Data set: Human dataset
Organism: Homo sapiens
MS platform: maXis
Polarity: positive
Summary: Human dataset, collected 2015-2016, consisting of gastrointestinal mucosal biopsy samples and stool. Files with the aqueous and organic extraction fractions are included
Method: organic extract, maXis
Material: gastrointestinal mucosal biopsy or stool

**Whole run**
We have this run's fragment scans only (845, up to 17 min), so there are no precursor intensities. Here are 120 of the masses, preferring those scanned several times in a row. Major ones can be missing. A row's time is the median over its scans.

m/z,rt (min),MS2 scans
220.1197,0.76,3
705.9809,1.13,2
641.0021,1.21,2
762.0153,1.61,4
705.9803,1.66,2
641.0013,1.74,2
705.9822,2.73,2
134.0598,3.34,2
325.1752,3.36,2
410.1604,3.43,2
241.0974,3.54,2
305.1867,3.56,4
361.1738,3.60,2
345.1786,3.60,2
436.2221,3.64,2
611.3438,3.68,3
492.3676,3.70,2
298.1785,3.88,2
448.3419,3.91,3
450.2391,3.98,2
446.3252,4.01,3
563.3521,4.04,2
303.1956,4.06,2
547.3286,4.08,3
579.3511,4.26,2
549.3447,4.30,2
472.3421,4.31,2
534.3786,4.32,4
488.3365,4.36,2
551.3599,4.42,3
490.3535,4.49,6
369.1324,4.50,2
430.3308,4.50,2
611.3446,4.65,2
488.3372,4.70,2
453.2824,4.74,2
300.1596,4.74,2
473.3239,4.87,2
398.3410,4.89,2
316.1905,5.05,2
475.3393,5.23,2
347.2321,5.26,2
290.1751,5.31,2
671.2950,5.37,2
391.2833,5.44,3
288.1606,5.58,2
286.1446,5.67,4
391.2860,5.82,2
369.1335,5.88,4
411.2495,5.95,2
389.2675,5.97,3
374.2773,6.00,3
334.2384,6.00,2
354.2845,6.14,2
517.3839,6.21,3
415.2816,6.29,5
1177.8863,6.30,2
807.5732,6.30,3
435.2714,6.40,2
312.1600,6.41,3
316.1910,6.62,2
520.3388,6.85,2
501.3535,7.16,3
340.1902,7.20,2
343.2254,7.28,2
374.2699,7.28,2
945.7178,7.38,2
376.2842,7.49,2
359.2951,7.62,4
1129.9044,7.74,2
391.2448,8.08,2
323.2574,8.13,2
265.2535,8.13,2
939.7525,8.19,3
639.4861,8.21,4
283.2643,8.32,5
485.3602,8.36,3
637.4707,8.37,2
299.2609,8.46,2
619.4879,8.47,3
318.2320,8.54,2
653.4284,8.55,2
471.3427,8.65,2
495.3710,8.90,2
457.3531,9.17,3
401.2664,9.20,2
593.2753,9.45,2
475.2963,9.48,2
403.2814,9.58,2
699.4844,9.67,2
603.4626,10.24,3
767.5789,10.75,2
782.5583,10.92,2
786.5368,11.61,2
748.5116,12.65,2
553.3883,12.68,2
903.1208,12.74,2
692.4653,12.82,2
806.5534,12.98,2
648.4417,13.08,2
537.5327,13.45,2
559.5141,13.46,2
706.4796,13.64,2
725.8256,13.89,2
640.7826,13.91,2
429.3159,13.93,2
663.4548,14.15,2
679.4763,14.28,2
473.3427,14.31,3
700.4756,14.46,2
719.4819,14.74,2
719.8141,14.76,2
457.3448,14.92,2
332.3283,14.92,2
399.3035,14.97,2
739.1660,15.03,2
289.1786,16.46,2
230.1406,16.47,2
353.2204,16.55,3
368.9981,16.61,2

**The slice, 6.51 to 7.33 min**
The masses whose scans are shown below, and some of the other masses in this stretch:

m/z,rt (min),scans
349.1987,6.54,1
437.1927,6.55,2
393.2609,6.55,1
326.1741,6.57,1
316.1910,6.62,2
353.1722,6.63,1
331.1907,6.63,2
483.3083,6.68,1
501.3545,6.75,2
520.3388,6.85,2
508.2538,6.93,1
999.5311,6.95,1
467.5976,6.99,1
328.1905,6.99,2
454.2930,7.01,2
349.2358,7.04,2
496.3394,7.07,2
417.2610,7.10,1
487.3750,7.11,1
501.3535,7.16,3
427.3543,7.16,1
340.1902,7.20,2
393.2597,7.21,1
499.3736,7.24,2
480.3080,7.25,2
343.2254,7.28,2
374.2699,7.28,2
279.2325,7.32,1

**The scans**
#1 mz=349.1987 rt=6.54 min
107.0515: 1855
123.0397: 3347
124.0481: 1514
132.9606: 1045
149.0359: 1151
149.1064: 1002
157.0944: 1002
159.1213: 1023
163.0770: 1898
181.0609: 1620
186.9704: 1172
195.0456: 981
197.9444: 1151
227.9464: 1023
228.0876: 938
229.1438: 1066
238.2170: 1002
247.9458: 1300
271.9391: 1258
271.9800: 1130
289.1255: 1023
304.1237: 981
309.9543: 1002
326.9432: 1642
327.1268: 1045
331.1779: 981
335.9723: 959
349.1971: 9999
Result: Ion formula probably C20H29O5+. Another ion of the same compound would help confirm this. Much of the strong signal is not assigned to this ion.

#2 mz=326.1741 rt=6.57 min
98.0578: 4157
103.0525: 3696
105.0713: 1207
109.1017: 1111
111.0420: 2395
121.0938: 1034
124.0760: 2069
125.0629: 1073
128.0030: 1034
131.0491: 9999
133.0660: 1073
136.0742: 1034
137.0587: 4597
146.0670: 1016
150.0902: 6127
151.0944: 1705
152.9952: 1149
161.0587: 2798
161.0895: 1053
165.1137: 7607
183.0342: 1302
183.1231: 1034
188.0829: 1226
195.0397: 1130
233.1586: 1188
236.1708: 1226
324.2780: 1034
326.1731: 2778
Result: Ion formula probably C20H24NO3+. Estimated probability 0.63.
Peaks:
103.0525 C8H7+
105.0713 C8H9+
109.1017 C8H13+
124.0760 C7H10NO+
131.0491 C9H7O+
133.0660 C9H9O+
136.0742 C8H10NO+
137.0587 C8H9O2+
150.0902 C9H12NO+
161.0587 C10H9O2+
326.1731 C20H24NO3+ precursor
Candidates for C20H23NO3 [M+H]+, with the chance of each:
O=C(C=CC=CCCC=Cc1ccc2c(c1)OCO2)N1CCCC1 (0.07)
CCOC(CNC(=O)C=Cc1ccccc1)c1ccc(OC)cc1 (0.05)
CC1=CC(=O)C=C(C)C1(NC(=O)C=Cc1ccccc1)OC(C)C (0.04)
not listed (0.84)

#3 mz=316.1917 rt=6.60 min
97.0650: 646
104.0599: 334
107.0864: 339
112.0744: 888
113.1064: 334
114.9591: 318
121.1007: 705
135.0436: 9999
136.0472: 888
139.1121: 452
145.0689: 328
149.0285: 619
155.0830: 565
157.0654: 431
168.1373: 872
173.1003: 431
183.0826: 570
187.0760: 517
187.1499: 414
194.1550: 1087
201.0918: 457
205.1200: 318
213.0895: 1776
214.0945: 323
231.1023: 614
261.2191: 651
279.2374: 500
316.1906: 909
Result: Ion formula probably C19H26NO3+. Estimated probability 0.67.
Peaks:
97.0650 C6H9O+
112.0744 C6H10NO+
121.1007 C9H13+
135.0436 C8H7O2+
139.1121 C9H15O+
157.0654 C11H9O+
168.1373 C10H18NO+
187.0760 C12H11O2+
194.1550 C12H20NO+
201.0918 C13H13O2+
213.0895 C14H13O2+
231.1023 C14H15O3+
316.1906 C19H26NO3+ precursor
Candidates for C19H25NO3 [M+H]+, with the chance of each:
piperettine, O=C(CCCCC=Cc1ccc2c(c1)OCO2)N1CCCCC1 (0.24)
not listed (0.76)

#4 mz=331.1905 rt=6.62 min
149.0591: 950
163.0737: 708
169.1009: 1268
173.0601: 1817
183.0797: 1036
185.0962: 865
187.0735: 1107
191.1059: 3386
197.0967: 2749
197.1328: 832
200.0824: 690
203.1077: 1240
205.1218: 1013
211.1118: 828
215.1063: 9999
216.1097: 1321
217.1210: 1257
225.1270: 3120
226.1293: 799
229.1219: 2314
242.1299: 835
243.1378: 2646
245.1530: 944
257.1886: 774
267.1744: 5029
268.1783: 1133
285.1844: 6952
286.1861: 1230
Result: Tentatively CC(C)c1cc(O)c2c(c1O)C1CC3C(C)(C)CCCC23C(=O)O1 or a related isomer (C20H26O4, [M+H]+). Estimated probability 0.51. Likely class: Prenol lipids.
Peaks:
149.0591 C9H9O2+
163.0737 C10H11O2+
169.1009 C13H13+
173.0601 C11H9O2+
183.0797 C13H11O+
185.0962 C13H13O+
187.0735 C12H11O2+
191.1059 C12H15O2+
197.0967 C14H13O+
197.1328 C15H17+
203.1077 C13H15O2+
205.1218 C13H17O2+
211.1118 C15H15O+
215.1063 C14H15O2+
217.1210 C14H17O2+
225.1270 C16H17O+
229.1219 C15H17O2+
243.1378 C16H19O2+
245.1530 C16H21O2+
257.1886 C18H25O+
267.1744 C19H23O+
285.1844 C19H25O2+

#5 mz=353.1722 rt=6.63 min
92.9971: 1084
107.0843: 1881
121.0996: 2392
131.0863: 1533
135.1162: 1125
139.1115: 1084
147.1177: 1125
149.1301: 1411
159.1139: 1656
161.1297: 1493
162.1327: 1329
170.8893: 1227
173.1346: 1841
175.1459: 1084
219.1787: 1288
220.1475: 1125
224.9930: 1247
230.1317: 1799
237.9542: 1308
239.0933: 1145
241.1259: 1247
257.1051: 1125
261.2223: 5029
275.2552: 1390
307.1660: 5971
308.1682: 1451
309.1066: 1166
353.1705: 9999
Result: Comes out with scan 4, and together they fit one molecule, C20H26O4, as [M+H]+ there and [M+Na]+ here. The ion is then C20H26NaO4+.

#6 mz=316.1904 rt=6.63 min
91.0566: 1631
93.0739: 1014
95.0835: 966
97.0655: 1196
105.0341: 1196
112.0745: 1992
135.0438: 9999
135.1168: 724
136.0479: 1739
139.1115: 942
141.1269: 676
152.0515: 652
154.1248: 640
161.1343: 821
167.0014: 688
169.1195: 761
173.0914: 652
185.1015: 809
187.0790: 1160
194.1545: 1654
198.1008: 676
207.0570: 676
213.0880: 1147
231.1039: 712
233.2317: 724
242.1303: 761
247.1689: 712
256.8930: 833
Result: Likely formula C19H25NO3 ([M+H]+, ion C19H26NO3+). Estimated probability 0.80.
Peaks:
97.0655 C6H9O+
105.0341 C7H5O+
112.0745 C6H10NO+
135.0438 C8H7O2+
135.1168 C10H15+
139.1115 C9H15O+
141.1269 C9H17O+
194.1545 C12H20NO+
247.1689 C16H23O2+
Candidates for C19H25NO3 [M+H]+, with the chance of each:
piperettine, O=C(CCCCC=Cc1ccc2c(c1)OCO2)N1CCCCC1 (0.24)
not listed (0.76)

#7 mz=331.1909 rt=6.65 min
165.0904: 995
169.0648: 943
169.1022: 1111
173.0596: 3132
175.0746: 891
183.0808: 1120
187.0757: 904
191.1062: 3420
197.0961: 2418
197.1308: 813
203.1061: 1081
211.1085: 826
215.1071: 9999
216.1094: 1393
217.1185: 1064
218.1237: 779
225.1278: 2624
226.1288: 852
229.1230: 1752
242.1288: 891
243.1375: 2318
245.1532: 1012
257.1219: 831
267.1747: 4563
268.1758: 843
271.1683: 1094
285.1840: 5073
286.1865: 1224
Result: Tentatively CC(C)c1cc(O)c2c(c1O)C1CC3C(C)(C)CCCC23C(=O)O1 or a related isomer (C20H26O4, [M+H]+). Estimated probability 0.51. Likely class: Prenol lipids.
Peaks:
165.0904 C10H13O2+
169.0648 C12H9O+
169.1022 C13H13+
173.0596 C11H9O2+
175.0746 C11H11O2+
183.0808 C13H11O+
187.0757 C12H11O2+
191.1062 C12H15O2+
197.0961 C14H13O+
197.1308 C15H17+
203.1061 C13H15O2+
215.1071 C14H15O2+
225.1278 C16H17O+
229.1230 C15H17O2+
243.1375 C16H19O2+
245.1532 C16H21O2+
267.1747 C19H23O+
271.1683 C18H23O2+
285.1840 C19H25O2+

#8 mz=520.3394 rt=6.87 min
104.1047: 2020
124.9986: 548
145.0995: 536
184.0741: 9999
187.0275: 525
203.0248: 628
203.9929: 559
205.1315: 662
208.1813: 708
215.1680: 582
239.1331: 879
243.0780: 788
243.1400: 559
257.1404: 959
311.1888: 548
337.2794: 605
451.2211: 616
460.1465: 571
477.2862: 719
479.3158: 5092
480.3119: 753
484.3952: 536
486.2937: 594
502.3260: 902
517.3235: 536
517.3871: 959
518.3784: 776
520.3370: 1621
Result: Ion formula C26H51NO7P+; adduct and structure open. Estimated probability 0.98. Likely class: Glycerophospholipids.
Peaks:
124.9986 C2H6O4P+
145.0995 C11H13+
243.1400 C16H19O2+
479.3158 C24H48O7P+
480.3119 C23H47NO7P+
486.2937 C25H45NO6P+
502.3260 C26H49NO6P+
520.3370 C26H51NO7P+ precursor

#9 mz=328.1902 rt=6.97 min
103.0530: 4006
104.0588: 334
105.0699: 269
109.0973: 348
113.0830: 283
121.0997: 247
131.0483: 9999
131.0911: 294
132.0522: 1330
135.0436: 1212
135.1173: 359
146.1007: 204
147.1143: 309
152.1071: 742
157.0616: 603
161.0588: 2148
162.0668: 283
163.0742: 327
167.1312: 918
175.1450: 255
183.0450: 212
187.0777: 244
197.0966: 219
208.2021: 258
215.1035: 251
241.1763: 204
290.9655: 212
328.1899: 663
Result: Ion formula C20H26NO3+; adduct and structure open. Estimated probability 1.00. Likely class: Benzodioxoles.
Peaks:
103.0530 C8H7+
131.0483 C9H7O+
135.0436 C8H7O2+
152.1071 C9H14NO+
161.0588 C10H9O2+
328.1899 C20H26NO3+ precursor

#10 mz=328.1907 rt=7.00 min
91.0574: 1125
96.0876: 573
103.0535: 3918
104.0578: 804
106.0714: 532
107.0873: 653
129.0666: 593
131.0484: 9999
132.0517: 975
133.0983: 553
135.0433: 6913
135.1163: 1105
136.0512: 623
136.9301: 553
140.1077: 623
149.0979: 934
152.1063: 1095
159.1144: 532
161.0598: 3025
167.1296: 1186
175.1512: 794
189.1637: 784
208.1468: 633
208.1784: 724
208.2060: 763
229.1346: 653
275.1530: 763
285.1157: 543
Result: Ion formula probably C20H26NO3+. Estimated probability 0.83.
Peaks:
103.0535 C8H7+
131.0484 C9H7O+
135.0433 C8H7O2+
135.1163 C10H15+
140.1077 C8H14NO+
152.1063 C9H14NO+
161.0598 C10H9O2+
189.1637 C14H21+

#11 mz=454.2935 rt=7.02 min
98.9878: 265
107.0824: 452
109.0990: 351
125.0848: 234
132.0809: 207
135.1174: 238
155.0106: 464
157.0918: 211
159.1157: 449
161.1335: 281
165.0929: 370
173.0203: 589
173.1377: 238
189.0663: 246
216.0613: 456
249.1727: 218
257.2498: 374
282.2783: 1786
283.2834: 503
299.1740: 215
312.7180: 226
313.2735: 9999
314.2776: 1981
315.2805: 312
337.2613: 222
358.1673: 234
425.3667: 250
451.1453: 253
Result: Fragments are those of a lysophosphatidylethanolamine. Mass fits LPE 16:0, C21H44NO7P, as [M+H]+.
Peaks:
155.0106 C3H8O5P+
159.1157 C12H15+
173.0203 C3H10O6P+
216.0613 C5H15NO6P+
282.2783 C18H36NO+
313.2735 C19H37O3+

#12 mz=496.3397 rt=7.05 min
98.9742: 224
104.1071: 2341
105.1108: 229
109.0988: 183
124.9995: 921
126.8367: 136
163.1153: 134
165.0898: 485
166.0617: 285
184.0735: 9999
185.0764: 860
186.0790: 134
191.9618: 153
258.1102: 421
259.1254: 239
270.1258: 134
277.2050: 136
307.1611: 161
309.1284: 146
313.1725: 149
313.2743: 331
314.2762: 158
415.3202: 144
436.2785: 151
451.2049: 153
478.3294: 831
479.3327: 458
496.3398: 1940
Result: Lipid: LPC 16:0 (C24H50NO7P, [M+H]+).
Peaks:
104.1071 C5H14NO+
124.9995 C2H6O4P+
165.0898 C10H13O2+
184.0735 C5H15NO4P+
478.3294 C24H49NO6P+
496.3398 C24H51NO7P+ precursor

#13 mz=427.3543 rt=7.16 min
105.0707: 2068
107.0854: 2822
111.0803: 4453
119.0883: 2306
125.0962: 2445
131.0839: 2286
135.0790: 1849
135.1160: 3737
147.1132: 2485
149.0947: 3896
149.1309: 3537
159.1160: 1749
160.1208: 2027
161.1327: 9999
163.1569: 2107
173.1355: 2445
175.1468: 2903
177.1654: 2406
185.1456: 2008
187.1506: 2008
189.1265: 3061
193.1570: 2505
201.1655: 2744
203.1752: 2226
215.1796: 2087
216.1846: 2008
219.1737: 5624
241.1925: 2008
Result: Ion formula probably C29H47O2+. Estimated probability 0.56.
Peaks:
105.0707 C8H9+
107.0854 C8H11+
111.0803 C7H11O+
125.0962 C8H13O+
131.0839 C10H11+
135.0790 C9H11O+
135.1160 C10H15+
149.0947 C10H13O+
149.1309 C11H17+
159.1160 C12H15+
161.1327 C12H17+
175.1468 C13H19+
189.1265 C13H17O+
193.1570 C13H21O+
201.1655 C15H21+
215.1796 C16H23+
219.1737 C15H23O+
241.1925 C18H25+

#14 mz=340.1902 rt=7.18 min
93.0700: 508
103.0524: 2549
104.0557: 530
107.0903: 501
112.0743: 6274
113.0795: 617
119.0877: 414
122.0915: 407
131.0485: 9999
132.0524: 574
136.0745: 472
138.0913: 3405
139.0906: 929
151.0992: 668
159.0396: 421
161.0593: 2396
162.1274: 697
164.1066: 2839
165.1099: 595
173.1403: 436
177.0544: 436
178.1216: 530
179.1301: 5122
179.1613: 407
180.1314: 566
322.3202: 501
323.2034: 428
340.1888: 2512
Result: Ion formula C21H26NO3+; adduct and structure open. Estimated probability 0.98. Likely class: Benzodioxoles.
Peaks:
93.0700 C7H9+
112.0743 C6H10NO+
131.0485 C9H7O+
136.0745 C8H10NO+
138.0913 C8H12NO+
161.0593 C10H9O2+
162.1274 C11H16N+
164.1066 C10H14NO+
177.0544 C10H9O3+
178.1216 C11H16NO+
340.1888 C21H26NO3+ precursor

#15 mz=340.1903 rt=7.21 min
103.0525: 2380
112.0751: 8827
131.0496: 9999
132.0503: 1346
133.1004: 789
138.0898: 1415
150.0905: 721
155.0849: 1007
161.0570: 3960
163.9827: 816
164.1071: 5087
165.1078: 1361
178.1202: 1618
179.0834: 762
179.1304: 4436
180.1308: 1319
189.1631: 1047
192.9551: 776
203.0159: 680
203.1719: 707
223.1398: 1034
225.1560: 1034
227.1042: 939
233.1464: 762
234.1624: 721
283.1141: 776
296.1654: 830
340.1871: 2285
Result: Ion formula C21H26NO3+; adduct and structure open. Estimated probability 0.98. Likely class: Benzodioxoles.
Peaks:
103.0525 C8H7+
112.0751 C6H10NO+
131.0496 C9H7O+
133.1004 C10H13+
138.0898 C8H12NO+
150.0905 C9H12NO+
155.0849 C12H11+
164.1071 C10H14NO+
189.1631 C14H21+
227.1042 C15H15O2+
296.1654 C19H22NO2+
340.1871 C21H26NO3+ precursor

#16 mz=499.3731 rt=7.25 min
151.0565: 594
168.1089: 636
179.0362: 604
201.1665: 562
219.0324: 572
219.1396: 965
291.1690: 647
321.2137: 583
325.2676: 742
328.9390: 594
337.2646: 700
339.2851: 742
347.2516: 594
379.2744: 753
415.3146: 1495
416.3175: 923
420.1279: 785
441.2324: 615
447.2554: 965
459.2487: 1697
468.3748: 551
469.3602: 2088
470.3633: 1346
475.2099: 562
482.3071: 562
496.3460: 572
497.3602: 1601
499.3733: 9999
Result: Neutral losses: CH2O to 469.3602. No confident formula. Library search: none.

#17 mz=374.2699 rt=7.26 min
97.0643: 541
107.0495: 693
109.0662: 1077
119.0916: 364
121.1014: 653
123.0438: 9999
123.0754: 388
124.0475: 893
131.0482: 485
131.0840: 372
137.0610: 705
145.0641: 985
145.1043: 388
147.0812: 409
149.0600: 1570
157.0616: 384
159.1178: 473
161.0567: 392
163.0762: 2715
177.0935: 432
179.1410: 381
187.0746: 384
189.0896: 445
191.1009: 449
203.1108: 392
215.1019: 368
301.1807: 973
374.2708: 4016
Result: Ion formula C23H36NO3+; adduct and structure open. Estimated probability 1.00. Likely class: Phenols.
Peaks:
97.0643 C6H9O+
107.0495 C7H7O+
109.0662 C7H9O+
121.1014 C9H13+
123.0438 C7H7O2+
131.0482 C9H7O+
137.0610 C8H9O2+
145.0641 C10H9O+
147.0812 C10H11O+
149.0600 C9H9O2+
159.1178 C12H15+
163.0762 C10H11O2+
189.0896 C12H13O2+
301.1807 C19H25O3+
374.2708 C23H36NO3+ precursor

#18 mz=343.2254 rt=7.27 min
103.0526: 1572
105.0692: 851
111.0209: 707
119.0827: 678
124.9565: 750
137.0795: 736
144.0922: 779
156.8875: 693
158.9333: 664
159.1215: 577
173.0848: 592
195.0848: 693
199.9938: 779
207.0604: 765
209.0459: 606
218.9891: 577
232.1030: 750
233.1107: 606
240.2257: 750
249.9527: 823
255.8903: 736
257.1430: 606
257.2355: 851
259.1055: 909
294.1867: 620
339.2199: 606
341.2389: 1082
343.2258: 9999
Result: Ion formula probably C22H31O3+.

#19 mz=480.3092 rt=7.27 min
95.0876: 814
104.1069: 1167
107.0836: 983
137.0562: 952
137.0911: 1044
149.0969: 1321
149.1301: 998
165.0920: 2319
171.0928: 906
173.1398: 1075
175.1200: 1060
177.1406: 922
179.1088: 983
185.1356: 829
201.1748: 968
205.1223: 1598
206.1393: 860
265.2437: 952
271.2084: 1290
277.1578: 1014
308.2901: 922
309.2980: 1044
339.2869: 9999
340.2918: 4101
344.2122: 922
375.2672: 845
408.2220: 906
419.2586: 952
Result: lysophosphatidylethanolamine; LPE 18:1; C23H46NO7P; [M+H]+.
Peaks:
149.0969 C10H13O+
165.0920 C10H13O2+
205.1223 C13H17O2+
206.1393 C9H20NO4+
277.1578 C13H26O4P+
339.2869 C21H39O3+
375.2672 C20H40O4P+
419.2586 C21H40O6P+

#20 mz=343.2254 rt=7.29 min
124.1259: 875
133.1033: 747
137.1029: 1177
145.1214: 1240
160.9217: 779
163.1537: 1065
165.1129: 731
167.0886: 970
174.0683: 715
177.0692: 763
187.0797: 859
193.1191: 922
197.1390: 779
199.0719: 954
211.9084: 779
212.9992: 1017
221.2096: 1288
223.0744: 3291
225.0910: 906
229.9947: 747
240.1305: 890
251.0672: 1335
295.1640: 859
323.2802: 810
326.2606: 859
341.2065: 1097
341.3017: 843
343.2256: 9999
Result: Low-mass fragments fit 163.1537 C6H19N4O+. No confident formula. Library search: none.

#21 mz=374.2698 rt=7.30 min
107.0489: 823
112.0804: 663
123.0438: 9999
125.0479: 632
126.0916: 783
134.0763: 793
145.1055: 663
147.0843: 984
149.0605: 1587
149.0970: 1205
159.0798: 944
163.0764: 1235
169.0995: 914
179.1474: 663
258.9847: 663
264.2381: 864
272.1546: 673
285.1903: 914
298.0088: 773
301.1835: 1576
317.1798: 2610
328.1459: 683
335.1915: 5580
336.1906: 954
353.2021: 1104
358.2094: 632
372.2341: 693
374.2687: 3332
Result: Ion formula C23H36NO3+; adduct and structure open. Estimated probability 0.98. Likely class: Phenols. This scan alone may not settle the call.
Peaks:
107.0489 C7H7O+
123.0438 C7H7O2+
126.0916 C7H12NO+
149.0605 C9H9O2+
149.0970 C10H13O+
159.0798 C11H11O+
163.0764 C10H11O2+
169.0995 C13H13+
374.2687 C23H36NO3+ precursor

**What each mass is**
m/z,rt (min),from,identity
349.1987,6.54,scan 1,tentatively C20H29O5+ (the spectrum may be mixed)
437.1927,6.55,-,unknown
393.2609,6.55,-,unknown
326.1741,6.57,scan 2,tentatively C20H24NO3+
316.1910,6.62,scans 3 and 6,probably C19H25NO3 [M+H]+
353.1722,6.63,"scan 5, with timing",probably [M+Na]+ of the molecule that gives 331.1907 (C20H26O4)
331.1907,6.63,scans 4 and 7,"tentatively CC(C)c1cc(O)c2c(c1O)C1CC3C(C)(C)CCCC23C(=O)O1 or an isomer, C20H26O4 [M+H]+"
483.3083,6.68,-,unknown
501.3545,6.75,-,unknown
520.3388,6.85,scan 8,C26H51NO7P+
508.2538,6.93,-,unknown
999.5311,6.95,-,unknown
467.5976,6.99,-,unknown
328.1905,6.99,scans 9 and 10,C20H26NO3+
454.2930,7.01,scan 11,"LPE 16:0, C21H44NO7P [M+H]+"
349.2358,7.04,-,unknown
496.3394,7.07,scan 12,"LPC 16:0, C24H50NO7P [M+H]+"
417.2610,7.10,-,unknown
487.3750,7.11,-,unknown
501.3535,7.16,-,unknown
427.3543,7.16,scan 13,tentatively C29H47O2+
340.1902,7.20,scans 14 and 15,C21H26NO3+
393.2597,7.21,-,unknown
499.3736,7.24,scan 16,unknown
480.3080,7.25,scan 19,"LPE 18:1, C23H46NO7P [M+H]+"
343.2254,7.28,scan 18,tentatively C22H31O3+
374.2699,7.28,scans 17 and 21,C23H36NO3+
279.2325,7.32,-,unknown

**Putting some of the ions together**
- At 6.63 min, 2 masses probably come from one molecule, tentatively CC(C)c1cc(O)c2c(c1O)C1CC3C(C)(C)CCCC23C(=O)O1 or an isomer (C20H26O4): 331.1907 [M+H]+ and 353.1722 [M+Na]+.